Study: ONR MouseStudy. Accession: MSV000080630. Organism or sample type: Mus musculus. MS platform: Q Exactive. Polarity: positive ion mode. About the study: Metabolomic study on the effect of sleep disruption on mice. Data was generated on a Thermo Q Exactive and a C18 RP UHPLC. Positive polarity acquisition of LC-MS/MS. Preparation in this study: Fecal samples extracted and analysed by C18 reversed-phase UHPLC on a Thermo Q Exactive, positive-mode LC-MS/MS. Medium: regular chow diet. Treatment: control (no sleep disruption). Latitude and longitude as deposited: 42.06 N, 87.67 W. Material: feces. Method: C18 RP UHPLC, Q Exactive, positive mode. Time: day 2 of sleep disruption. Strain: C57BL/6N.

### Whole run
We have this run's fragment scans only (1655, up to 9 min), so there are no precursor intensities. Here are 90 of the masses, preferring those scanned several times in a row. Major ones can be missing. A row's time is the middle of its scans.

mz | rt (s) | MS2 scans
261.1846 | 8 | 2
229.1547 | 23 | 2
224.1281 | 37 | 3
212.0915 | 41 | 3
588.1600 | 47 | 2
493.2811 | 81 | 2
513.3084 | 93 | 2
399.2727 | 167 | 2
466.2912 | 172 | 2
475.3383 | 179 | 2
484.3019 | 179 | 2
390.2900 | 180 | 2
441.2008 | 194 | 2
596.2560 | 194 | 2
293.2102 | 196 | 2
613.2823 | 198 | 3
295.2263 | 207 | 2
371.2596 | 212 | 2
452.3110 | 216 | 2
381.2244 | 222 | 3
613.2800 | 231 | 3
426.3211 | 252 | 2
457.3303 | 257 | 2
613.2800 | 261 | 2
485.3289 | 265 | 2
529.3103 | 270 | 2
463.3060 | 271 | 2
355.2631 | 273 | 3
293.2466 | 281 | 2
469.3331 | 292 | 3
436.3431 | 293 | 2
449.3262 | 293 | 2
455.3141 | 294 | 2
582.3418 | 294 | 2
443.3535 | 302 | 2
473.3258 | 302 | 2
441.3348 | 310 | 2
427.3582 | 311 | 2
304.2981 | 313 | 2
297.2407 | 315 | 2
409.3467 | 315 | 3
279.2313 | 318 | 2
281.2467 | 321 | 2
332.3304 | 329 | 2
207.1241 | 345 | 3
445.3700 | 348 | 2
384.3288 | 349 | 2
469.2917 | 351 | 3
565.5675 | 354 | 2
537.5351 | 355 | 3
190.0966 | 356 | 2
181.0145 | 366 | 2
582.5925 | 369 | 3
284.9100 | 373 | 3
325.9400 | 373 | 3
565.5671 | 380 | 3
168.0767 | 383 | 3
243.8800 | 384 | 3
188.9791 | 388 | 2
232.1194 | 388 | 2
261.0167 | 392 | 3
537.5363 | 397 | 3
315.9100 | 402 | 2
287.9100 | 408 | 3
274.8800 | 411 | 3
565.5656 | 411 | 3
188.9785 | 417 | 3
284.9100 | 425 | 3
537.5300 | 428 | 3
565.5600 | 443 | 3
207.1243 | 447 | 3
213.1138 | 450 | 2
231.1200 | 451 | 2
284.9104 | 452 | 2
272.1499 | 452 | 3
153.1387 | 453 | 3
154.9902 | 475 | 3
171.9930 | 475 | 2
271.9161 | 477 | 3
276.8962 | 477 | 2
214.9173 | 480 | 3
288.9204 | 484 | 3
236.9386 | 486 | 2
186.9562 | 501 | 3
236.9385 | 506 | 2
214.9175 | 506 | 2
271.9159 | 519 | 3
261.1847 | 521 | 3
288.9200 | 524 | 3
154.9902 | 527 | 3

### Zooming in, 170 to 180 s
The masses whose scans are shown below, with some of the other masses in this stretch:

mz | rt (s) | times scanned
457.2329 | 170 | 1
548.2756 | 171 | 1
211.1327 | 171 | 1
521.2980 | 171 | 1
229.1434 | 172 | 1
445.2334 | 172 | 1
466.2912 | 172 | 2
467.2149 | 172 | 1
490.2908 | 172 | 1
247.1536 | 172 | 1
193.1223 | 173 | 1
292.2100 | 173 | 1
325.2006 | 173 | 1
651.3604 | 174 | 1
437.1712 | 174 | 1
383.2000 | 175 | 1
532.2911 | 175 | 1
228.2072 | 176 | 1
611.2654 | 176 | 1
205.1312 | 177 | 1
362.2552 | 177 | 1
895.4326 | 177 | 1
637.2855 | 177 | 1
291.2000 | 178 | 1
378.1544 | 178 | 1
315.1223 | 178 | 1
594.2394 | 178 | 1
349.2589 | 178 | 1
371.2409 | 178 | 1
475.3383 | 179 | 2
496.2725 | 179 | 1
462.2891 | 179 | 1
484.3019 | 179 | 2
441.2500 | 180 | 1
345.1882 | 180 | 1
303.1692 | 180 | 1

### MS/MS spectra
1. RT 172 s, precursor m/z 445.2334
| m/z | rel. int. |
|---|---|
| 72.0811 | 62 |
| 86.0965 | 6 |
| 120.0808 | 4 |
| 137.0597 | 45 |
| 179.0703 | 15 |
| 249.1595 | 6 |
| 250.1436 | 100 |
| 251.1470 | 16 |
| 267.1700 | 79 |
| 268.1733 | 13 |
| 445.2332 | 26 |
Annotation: [M+H]+ of C24H32N2O6; best candidate, uncertain: JBIR-94, COc1cc(CCC(=O)NCCCCNC(=O)CCc2ccc(O)c(OC)c2)ccc1O. Likely class: Phenols.
Ranked candidates for C24H32N2O6 [M+H]+:
JBIR-94, COc1cc(CCC(=O)NCCCCNC(=O)CCc2ccc(O)c(OC)c2)ccc1O: 70%
not listed: 30%
Peak assignments:
72.0811 C4H10N+
86.0965 C5H12N+
120.0808 C8H10N+
137.0597 C8H9O2+
179.0703 C10H11O3+
249.1595 C14H21N2O2+
250.1436 C14H20NO3+
267.1700 C14H23N2O3+
445.2332 C24H33N2O6+ (precursor)

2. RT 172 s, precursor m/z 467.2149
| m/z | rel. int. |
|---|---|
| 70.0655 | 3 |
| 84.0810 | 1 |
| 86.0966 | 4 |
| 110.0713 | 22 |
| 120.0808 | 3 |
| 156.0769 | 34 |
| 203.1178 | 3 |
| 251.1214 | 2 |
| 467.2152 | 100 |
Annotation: Comes out with scan 1, and the two masses fit one molecule, C24H32N2O6, as [M+H]+ there and [M+Na]+ here. So this ion is probably C24H32N2NaO6+.

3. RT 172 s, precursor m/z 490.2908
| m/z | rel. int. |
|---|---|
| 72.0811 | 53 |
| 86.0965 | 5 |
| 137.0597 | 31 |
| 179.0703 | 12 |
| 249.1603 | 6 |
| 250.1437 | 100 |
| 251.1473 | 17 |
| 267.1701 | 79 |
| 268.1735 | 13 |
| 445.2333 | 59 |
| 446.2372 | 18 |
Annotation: Tentative composition C26H40N3O6+.
Peak assignments:
72.0811 C4H10N+
86.0965 C5H12N+
137.0597 C8H9O2+
179.0703 C10H11O3+
249.1603 C14H21N2O2+
250.1437 C14H20NO3+
267.1701 C14H23N2O3+
445.2333 C24H33N2O6+ loss of C2H7N

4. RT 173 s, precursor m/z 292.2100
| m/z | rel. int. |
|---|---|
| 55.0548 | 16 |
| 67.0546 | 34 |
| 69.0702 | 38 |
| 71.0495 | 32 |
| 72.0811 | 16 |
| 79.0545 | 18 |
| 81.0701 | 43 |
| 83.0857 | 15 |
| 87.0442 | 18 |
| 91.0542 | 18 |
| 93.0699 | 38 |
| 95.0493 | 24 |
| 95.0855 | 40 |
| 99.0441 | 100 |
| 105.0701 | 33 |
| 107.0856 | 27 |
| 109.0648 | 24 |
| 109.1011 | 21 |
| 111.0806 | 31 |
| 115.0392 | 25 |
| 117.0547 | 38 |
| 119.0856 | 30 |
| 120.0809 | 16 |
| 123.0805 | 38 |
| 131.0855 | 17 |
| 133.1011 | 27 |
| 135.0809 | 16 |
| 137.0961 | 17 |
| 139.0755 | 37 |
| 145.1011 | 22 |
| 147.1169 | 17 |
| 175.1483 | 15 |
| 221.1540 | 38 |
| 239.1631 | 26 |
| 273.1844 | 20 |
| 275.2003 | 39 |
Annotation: Tentatively the lipid FA 14:1;O3 (C14H26O5, [M+NH4]+). A better scan would help confirm this.
Peak assignments:
55.0548 C4H7+
67.0546 C5H7+
69.0702 C5H9+
71.0495 C4H7O+
79.0545 C6H7+
81.0701 C6H9+
83.0857 C6H11+
87.0442 C4H7O2+
91.0542 C7H7+
93.0699 C7H9+
95.0493 C6H7O+
95.0855 C7H11+
99.0441 C5H7O2+
105.0701 C8H9+
107.0856 C8H11+
109.0648 C7H9O+
109.1011 C8H13+
111.0806 C7H11O+
115.0392 C5H7O3+
117.0547 C5H9O3+
119.0856 C9H11+
123.0805 C8H11O+
131.0855 C10H11+
133.1011 C10H13+
135.0809 C9H11O+
137.0961 C9H13O+
139.0755 C8H11O2+
145.1011 C11H13+
147.1169 C11H15+
175.1483 C13H19+
221.1540 C14H21O2+
239.1631 C14H23O3+ loss of 2 H2O + NH3

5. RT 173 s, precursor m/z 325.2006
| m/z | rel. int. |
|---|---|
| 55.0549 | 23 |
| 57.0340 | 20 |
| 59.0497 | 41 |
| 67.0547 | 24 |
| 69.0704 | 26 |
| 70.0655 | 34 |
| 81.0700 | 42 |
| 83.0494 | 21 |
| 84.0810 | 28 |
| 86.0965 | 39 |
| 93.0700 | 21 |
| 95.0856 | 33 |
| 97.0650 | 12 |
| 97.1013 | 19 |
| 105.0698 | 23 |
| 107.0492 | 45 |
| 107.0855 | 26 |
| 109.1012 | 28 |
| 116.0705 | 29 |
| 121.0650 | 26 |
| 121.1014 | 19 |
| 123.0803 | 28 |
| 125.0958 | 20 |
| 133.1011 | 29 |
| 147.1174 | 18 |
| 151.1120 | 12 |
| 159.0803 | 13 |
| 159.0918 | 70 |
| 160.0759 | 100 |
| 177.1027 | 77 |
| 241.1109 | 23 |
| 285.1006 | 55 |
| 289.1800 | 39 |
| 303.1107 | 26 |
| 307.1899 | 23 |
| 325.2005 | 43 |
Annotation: Mass differences fit H2O to 307.1899, 2 H2O to 289.1800. By mass alone: 159.0918 C10H11N2+, 147.1174 C11H15+, 133.1011 C10H13+, 121.1014 C9H13+, 116.0705 C5H10NO2+, 109.1012 C8H13+, 107.0855 C8H11+, 105.0698 C8H9+, 97.1013 C7H13+, 95.0856 C7H11+, 93.0700 C7H9+, 86.0965 C5H12N+, 84.0810 C5H10N+, 81.0700 C6H9+, 70.0655 C4H8N+, 69.0704 C5H9+, 67.0547 C5H7+, 59.0497 C3H7O+, 57.0340 C3H5O+, 55.0549 C4H7+. Commonly read as 159.0918 (tryptophan immonium), 86.0965 (leucine or isoleucine immonium), 84.0810 (lysine or pipecolate immonium), though other structures fit.

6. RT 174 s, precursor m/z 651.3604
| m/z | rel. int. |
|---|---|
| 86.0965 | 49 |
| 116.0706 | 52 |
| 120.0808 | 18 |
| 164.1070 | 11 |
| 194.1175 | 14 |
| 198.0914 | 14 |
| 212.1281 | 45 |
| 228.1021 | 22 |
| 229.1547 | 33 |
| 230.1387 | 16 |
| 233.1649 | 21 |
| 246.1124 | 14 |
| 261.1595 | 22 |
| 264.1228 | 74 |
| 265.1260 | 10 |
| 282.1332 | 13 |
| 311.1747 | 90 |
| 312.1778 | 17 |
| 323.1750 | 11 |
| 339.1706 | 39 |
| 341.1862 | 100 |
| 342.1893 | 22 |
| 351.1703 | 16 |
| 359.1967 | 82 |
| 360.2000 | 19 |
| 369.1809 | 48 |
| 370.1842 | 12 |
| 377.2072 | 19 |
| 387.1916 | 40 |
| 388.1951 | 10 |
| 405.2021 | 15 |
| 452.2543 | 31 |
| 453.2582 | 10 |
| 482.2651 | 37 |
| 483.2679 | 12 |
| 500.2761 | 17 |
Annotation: Tentative composition C32H51N4O10+.
Peak assignments:
86.0965 C5H12N+
116.0706 C5H10NO2+
120.0808 C8H10N+
164.1070 C10H14NO+
194.1175 C11H16NO2+
198.0914 C13H12NO+
212.1281 C11H18NO3+
228.1021 C14H14NO2+
229.1547 C11H21N2O3+
230.1387 C11H20NO4+
233.1649 C14H21N2O+
246.1124 C14H16NO3+
261.1595 C15H21N2O2+
264.1228 C14H18NO4+
282.1332 C14H20NO5+
311.1747 C19H23N2O2+
323.1750 C20H23N2O2+
339.1706 C20H23N2O3+
341.1862 C20H25N2O3+
351.1703 C21H23N2O3+
359.1967 C20H27N2O4+
369.1809 C21H25N2O4+
377.2072 C20H29N2O5+
387.1916 C21H27N2O5+
405.2021 C21H29N2O6+
500.2761 C27H38N3O6+

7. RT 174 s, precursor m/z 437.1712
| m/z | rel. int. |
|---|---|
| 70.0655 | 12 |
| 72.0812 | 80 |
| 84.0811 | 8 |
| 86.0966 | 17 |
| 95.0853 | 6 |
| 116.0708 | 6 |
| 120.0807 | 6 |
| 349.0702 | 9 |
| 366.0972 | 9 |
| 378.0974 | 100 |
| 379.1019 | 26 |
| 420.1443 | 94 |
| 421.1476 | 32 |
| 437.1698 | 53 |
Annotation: Tentative composition C24H25N2O6+.
Peak assignments:
70.0655 C4H8N+
72.0812 C4H10N+
84.0811 C5H10N+
86.0966 C5H12N+
95.0853 C7H11+
116.0708 C5H10NO2+
120.0807 C8H10N+
349.0702 C20H13O6+ loss of C4H12N2
366.0972 C20H16NO6+ loss of C4H9N
378.0974 C21H16NO6+ loss of C3H9N
420.1443 C24H22NO6+ loss of NH3
437.1698 C24H25N2O6+ (precursor)

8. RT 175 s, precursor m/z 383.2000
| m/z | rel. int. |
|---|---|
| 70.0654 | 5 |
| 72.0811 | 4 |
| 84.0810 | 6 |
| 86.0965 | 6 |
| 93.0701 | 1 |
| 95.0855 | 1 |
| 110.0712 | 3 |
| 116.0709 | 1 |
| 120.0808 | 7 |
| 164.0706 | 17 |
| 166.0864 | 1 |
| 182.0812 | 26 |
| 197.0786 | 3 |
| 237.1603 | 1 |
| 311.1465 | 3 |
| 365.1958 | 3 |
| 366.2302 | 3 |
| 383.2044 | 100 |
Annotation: By mass alone: 120.0808 C8H10N+, 86.0965 C5H12N+, 84.0810 C5H10N+, 72.0811 C4H10N+, 70.0654 C4H8N+. Commonly read as 120.0808 (phenylalanine immonium), 86.0965 (leucine or isoleucine immonium), 84.0810 (lysine or pipecolate immonium), though other structures fit.

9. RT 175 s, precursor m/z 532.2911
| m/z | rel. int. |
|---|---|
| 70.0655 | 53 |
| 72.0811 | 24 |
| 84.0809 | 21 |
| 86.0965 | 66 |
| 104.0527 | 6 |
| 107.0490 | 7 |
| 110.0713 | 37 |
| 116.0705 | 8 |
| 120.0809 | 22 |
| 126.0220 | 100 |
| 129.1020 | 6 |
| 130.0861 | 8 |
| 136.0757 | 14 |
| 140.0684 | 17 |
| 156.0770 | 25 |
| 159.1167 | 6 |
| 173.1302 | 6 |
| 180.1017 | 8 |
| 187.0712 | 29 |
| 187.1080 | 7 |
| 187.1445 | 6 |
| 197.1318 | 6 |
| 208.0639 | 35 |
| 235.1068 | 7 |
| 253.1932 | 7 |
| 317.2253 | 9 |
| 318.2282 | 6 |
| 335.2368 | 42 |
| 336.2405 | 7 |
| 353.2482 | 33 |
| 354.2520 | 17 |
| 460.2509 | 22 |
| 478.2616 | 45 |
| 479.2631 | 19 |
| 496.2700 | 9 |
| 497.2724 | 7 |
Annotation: Likely formula C26H45NO8S ([M+H]+, ion C26H46NO8S+). Likely class: Steroids and steroid derivatives.
Ranked candidates for C26H45NO8S [M+H]+:
CC(CCC(=O)NCCS(=O)(=O)O)C1CCC2C3C(O)CC4C(O)C(O)CCC4(C)C3CC(O)C12C: 6%
CC(CCC(=O)NCCS(=O)(=O)O)C1C(O)CC2C3C(O)C(O)C4CC(O)CCC4(C)C3CCC21C (in silico): 5%
CC(CCC(=O)NCCS(=O)(=O)O)C1CCC2(O)C3C(O)CC4CC(O)CC(O)C4(C)C3CCC12C: 3%
not listed: 86%
Peak assignments:
70.0655 C4H8N+
72.0811 C4H10N+
84.0809 C5H10N+
86.0965 C5H12N+
104.0527 C4H10NS+
107.0490 C7H7O+
116.0705 C5H10NO2+
120.0809 C8H10N+
126.0220 C2H8NO3S+
130.0861 C6H12NO2+
136.0757 C8H10NO+
159.1167 C12H15+
180.1017 C10H14NO2+
197.1318 C15H17+
208.0639 C7H14NO4S+
317.2253 C24H29+
318.2282 C16H32NO5+
335.2368 C24H31O+
353.2482 C24H33O2+
460.2509 C26H38NO4S+
478.2616 C26H40NO5S+ loss of 3 H2O
496.2700 C26H42NO6S+ loss of 2 H2O

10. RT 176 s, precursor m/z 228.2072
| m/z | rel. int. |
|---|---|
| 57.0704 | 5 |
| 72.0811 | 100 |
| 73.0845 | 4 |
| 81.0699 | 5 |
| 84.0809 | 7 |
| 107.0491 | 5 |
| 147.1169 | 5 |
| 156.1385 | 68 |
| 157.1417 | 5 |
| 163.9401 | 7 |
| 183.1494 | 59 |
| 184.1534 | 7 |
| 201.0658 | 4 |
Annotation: Tentative composition C12H26N3O+.
Peak assignments:
57.0704 C4H9+
72.0811 C4H10N+
81.0699 C6H9+
84.0809 C5H10N+
107.0491 C7H7O+
156.1385 C9H18NO+ loss of C3H8N2
183.1494 C10H19N2O+ loss of C2H7N

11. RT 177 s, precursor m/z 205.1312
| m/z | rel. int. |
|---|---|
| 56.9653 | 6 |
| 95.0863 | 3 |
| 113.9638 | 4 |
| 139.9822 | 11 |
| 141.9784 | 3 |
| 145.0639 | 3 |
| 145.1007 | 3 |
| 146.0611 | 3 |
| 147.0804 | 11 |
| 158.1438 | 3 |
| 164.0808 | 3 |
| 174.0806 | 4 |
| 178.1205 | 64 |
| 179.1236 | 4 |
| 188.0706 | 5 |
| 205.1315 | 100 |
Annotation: Composition C10H18N2NaO+; not identified further. A better scan would help confirm this.
Peak assignments:
95.0863 C7H11+
178.1205 C9H17NNaO+ loss of HCN
205.1315 C10H18N2NaO+ (precursor)

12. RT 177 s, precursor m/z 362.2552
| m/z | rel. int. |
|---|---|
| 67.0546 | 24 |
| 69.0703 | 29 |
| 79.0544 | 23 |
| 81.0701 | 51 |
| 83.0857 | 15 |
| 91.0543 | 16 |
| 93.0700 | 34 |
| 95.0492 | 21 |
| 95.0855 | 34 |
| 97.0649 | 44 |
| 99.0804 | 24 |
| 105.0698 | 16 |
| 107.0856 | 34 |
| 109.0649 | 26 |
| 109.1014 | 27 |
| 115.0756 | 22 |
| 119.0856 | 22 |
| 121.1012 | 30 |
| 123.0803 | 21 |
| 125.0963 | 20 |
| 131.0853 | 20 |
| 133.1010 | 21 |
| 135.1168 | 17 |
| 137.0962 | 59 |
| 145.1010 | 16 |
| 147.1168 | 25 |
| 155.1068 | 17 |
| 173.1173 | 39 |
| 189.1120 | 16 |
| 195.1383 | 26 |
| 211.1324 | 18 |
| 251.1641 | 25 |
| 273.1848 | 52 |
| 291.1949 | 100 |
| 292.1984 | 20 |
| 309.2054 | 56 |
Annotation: Likely formula C18H32O6 ([M+NH4]+, ion C18H36NO6+).
Ranked candidates for C18H32O6 [M+NH4]+:
delta14-10-PhytoF, CCC(O)C=CC1OC(C(O)CCCCCCCC(=O)O)CC1O: 13%
delta14-9-PhytoF, CCC(O)C=CC(O)C1CC(O)C(CCCCCCCC(=O)O)O1: 9%
delta10-13-PhytoF, CCC1OC(C(O)C=CC(O)CCCCCCCC(=O)O)CC1O: 4%
FA 18:2+4O, CCC(O)C1CC(O)C(C=CC(O)CCCCCCCC(=O)O)O1: 4%
not listed: 70%
Peak assignments:
67.0546 C5H7+
69.0703 C5H9+
79.0544 C6H7+
81.0701 C6H9+
83.0857 C6H11+
91.0543 C7H7+
93.0700 C7H9+
95.0492 C6H7O+
95.0855 C7H11+
97.0649 C6H9O+
99.0804 C6H11O+
105.0698 C8H9+
107.0856 C8H11+
109.0649 C7H9O+
109.1014 C8H13+
115.0756 C6H11O2+
119.0856 C9H11+
121.1012 C9H13+
123.0803 C8H11O+
125.0963 C8H13O+
131.0853 C10H11+
133.1010 C10H13+
135.1168 C10H15+
137.0962 C9H13O+
145.1010 C11H13+
147.1168 C11H15+
155.1068 C9H15O2+
173.1173 C9H17O3+
189.1120 C9H17O4+
195.1383 C12H19O2+
251.1641 C15H23O3+
273.1848 C18H25O2+
291.1949 C18H27O3+
309.2054 C18H29O4+ loss of 2 H2O + NH3

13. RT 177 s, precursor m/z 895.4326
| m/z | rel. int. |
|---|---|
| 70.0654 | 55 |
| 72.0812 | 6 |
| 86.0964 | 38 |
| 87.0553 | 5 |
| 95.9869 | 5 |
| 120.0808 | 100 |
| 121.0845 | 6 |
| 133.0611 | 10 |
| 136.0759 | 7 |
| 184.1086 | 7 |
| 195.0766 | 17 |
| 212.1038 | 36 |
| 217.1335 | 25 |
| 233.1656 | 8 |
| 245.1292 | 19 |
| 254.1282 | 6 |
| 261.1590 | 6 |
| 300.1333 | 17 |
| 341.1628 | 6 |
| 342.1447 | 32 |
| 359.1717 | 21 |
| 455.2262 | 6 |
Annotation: Tentative composition C42H59N10O12+.
Peak assignments:
70.0654 C4H8N+
72.0812 C4H10N+
86.0964 C5H12N+
87.0553 C3H7N2O+
120.0808 C8H10N+
133.0611 C4H9N2O3+
136.0759 C8H10NO+
184.1086 C8H14N3O2+
195.0766 C9H11N2O3+
212.1038 C9H14N3O3+
217.1335 C13H17N2O+
233.1656 C14H21N2O+
245.1292 C14H17N2O2+
254.1282 C15H16N3O+

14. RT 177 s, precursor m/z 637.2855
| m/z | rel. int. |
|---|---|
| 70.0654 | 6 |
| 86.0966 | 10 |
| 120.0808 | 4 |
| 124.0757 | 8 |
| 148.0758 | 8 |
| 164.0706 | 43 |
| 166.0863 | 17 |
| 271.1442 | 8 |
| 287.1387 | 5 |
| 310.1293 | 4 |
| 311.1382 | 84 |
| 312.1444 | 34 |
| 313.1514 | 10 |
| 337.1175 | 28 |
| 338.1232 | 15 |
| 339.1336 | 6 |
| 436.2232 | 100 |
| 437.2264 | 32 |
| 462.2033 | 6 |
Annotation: Likely formula C33H40N4O9 ([M+H]+, ion C33H41N4O9+).
Peak assignments:
70.0654 C4H8N+
86.0966 C5H12N+
120.0808 C8H10N+
124.0757 C7H10NO+
148.0758 C9H10NO+
164.0706 C9H10NO2+
166.0863 C9H12NO2+
271.1442 C16H19N2O2+
287.1387 C16H19N2O3+
310.1293 C15H20NO6+
311.1382 C18H19N2O3+
337.1175 C19H17N2O4+
338.1232 C16H20NO7+
339.1336 C19H19N2O4+
436.2232 C25H30N3O4+

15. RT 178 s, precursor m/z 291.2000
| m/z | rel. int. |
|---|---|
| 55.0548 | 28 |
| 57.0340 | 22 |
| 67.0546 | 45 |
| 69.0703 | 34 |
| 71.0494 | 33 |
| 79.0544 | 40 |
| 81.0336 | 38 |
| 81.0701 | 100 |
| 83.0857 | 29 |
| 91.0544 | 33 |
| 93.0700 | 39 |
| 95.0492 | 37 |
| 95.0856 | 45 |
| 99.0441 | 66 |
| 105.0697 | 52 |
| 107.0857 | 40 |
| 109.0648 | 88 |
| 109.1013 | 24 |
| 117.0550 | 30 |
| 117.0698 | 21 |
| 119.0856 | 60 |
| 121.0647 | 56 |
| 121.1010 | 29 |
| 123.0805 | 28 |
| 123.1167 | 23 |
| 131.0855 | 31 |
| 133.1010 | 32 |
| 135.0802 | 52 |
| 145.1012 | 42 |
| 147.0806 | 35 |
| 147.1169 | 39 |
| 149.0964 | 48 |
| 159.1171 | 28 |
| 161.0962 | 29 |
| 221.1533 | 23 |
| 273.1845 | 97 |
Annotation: By mass alone: 117.0550 C5H9O3+, 91.0544 C7H7+, 83.0857 C6H11+, 81.0701 C6H9+, 79.0544 C6H7+, 69.0703 C5H9+, 67.0546 C5H7+, 57.0340 C3H5O+, 55.0548 C4H7+. Commonly read as 91.0544 (benzyl or tropylium), though other structures fit.

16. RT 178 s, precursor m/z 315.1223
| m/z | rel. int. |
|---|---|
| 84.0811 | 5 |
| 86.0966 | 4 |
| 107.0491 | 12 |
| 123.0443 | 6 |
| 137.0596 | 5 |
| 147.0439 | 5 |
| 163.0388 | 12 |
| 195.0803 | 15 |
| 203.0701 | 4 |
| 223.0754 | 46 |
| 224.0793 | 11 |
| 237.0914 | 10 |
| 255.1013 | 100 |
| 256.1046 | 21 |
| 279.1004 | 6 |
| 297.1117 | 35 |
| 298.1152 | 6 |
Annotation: Likely formula C18H18O5 ([M+H]+, ion C18H19O5+).
Peak assignments:
107.0491 C7H7O+
123.0443 C7H7O2+
137.0596 C8H9O2+
147.0439 C9H7O2+
163.0388 C9H7O3+
195.0803 C14H11O+
203.0701 C12H11O3+
223.0754 C15H11O2+ loss of C3H8O3
237.0914 C16H13O2+ loss of C2H6O3
255.1013 C16H15O3+ loss of C2H4O2
279.1004 C18H15O3+ loss of 2 H2O
297.1117 C18H17O4+ loss of H2O

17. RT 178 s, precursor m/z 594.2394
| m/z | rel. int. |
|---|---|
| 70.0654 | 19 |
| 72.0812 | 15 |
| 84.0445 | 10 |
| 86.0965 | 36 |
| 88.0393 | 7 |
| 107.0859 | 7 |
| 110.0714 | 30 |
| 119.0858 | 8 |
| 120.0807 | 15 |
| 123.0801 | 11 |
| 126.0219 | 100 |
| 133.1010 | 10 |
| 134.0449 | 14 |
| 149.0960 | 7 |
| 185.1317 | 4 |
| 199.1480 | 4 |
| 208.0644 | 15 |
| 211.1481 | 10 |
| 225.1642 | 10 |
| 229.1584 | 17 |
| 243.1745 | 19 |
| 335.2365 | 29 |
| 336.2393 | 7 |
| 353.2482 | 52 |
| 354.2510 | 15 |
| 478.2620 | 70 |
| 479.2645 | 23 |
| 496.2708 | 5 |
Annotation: Likely formula C26H43NO10S2 ([M+H]+, ion C26H44NO10S2+). Likely class: Steroids and steroid derivatives.
Ranked candidates for C26H43NO10S2 [M+H]+:
CC(CCC(=O)NCCS(=O)(=O)O)C1CCC2C3C(OS(=O)(=O)O)CC4CC(=O)CCC4(C)C3CC(O)C12C (in silico): 8%
CC(CCC(=O)NCCS(=O)(=O)O)C1CCC2C3C(O)C=C4CC(OS(=O)(=O)O)CCC4(C)C3CC(O)C12C: 7%
CC(CCC(=O)NCCS(=O)(=O)O)C1CCC2C3C(O)CC4CC(=O)CCC4(C)C3CC(OS(=O)(=O)O)C12C (in silico): 6%
not listed: 79%
Peak assignments:
70.0654 C4H8N+
72.0812 C4H10N+
84.0445 C4H6NO+
86.0965 C5H12N+
88.0393 C3H6NO2+
107.0859 C8H11+
119.0858 C9H11+
120.0807 C8H10N+
123.0801 C8H11O+
126.0219 C2H8NO3S+
133.1010 C10H13+
134.0449 C4H8NO4+
149.0960 C10H13O+
185.1317 C14H17+
199.1480 C15H19+
208.0644 C7H14NO4S+
211.1481 C16H19+
225.1642 C17H21+
229.1584 C16H21O+
243.1745 C17H23O+
335.2365 C24H31O+
353.2482 C24H33O2+
478.2620 C22H40NO10+
496.2708 C26H42NO6S+ loss of H2O4S

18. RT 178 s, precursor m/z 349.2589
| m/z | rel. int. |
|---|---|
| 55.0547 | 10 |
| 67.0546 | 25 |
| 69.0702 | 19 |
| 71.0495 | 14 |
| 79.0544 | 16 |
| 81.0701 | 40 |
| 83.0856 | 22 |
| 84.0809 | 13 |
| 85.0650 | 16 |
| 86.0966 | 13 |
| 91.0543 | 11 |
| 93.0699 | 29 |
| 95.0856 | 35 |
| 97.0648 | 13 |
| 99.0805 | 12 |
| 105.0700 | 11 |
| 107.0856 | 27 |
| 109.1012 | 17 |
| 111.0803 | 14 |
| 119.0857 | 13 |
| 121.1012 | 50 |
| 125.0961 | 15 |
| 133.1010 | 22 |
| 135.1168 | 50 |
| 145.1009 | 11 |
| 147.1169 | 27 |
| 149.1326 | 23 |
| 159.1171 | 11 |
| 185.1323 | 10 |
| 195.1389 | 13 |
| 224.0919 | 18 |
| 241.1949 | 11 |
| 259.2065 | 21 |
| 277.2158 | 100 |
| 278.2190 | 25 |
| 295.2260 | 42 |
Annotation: Mass differences fit 3 H2O to 295.2260. By mass alone: 149.1326 C11H17+, 147.1169 C11H15+, 145.1009 C11H13+, 135.1168 C10H15+, 133.1010 C10H13+, 121.1012 C9H13+, 119.0857 C9H11+, 109.1012 C8H13+, 107.0856 C8H11+, 105.0700 C8H9+, 95.0856 C7H11+, 93.0699 C7H9+, 91.0543 C7H7+, 86.0966 C5H12N+, 84.0809 C5H10N+, 83.0856 C6H11+, 81.0701 C6H9+, 79.0544 C6H7+, 71.0495 C4H7O+, 69.0702 C5H9+, 67.0546 C5H7+, 55.0547 C4H7+.

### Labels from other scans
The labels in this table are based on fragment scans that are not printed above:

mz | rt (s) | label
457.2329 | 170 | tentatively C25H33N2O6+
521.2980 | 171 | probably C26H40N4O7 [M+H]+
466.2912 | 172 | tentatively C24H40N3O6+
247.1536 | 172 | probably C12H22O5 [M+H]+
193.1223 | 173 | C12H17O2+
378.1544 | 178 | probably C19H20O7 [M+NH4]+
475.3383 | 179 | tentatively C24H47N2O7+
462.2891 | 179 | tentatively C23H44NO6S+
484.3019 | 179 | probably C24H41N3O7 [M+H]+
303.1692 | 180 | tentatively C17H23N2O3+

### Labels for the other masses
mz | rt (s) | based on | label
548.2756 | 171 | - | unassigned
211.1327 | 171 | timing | probably [M+H-2H2O]+ of the molecule that gives 247.1536 (C12H22O5)
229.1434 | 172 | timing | probably [M+H-H2O]+ of the molecule that gives 247.1536 (C12H22O5)
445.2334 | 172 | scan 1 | tentatively JBIR-94, C24H32N2O6 [M+H]+
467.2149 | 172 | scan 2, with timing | probably [M+Na]+ of the molecule that gives 445.2334 (tentatively JBIR-94)
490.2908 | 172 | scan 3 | tentatively C26H40N3O6+
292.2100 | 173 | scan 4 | tentatively FA 14:1;O3, C14H26O5 [M+NH4]+
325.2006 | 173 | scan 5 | unassigned
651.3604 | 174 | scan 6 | tentatively C32H51N4O10+
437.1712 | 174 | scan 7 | tentatively C24H25N2O6+
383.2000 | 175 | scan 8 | unassigned
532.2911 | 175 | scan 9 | probably C26H45NO8S [M+H]+
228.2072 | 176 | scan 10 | tentatively C12H26N3O+
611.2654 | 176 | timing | probably [M+NH4]+ of the molecule that gives 594.2394 (C26H43NO10S2)
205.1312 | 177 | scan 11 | probably C10H18N2NaO+
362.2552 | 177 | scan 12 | probably C18H32O6 [M+NH4]+
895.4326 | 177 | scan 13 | tentatively C42H59N10O12+
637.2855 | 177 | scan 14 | probably C33H40N4O9 [M+H]+
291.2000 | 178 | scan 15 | unassigned
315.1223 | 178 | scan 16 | probably C18H18O5 [M+H]+
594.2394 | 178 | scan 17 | probably C26H43NO10S2 [M+H]+
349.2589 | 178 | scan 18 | unassigned
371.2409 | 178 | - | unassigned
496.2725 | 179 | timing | probably [M+H-2H2O]+ of the molecule that gives 532.2911 (C26H45NO8S)
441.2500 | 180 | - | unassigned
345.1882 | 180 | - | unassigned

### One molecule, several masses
- At 172 s, 2 masses probably come from one molecule, tentatively JBIR-94 (C24H32N2O6): 445.2334 [M+H]+ and 467.2149 [M+Na]+.
- At 172 s, 3 masses probably come from one molecule, C12H22O5: 247.1536 [M+H]+, 229.1434 [M+H-H2O]+ and 211.1327 [M+H-2H2O]+.
- At 175 s, 2 masses probably come from one molecule, C26H45NO8S: 532.2911 [M+H]+ and 496.2725 [M+H-2H2O]+.
- At 178 s, 2 masses probably come from one molecule, C26H43NO10S2: 594.2394 [M+H]+ and 611.2654 [M+NH4]+.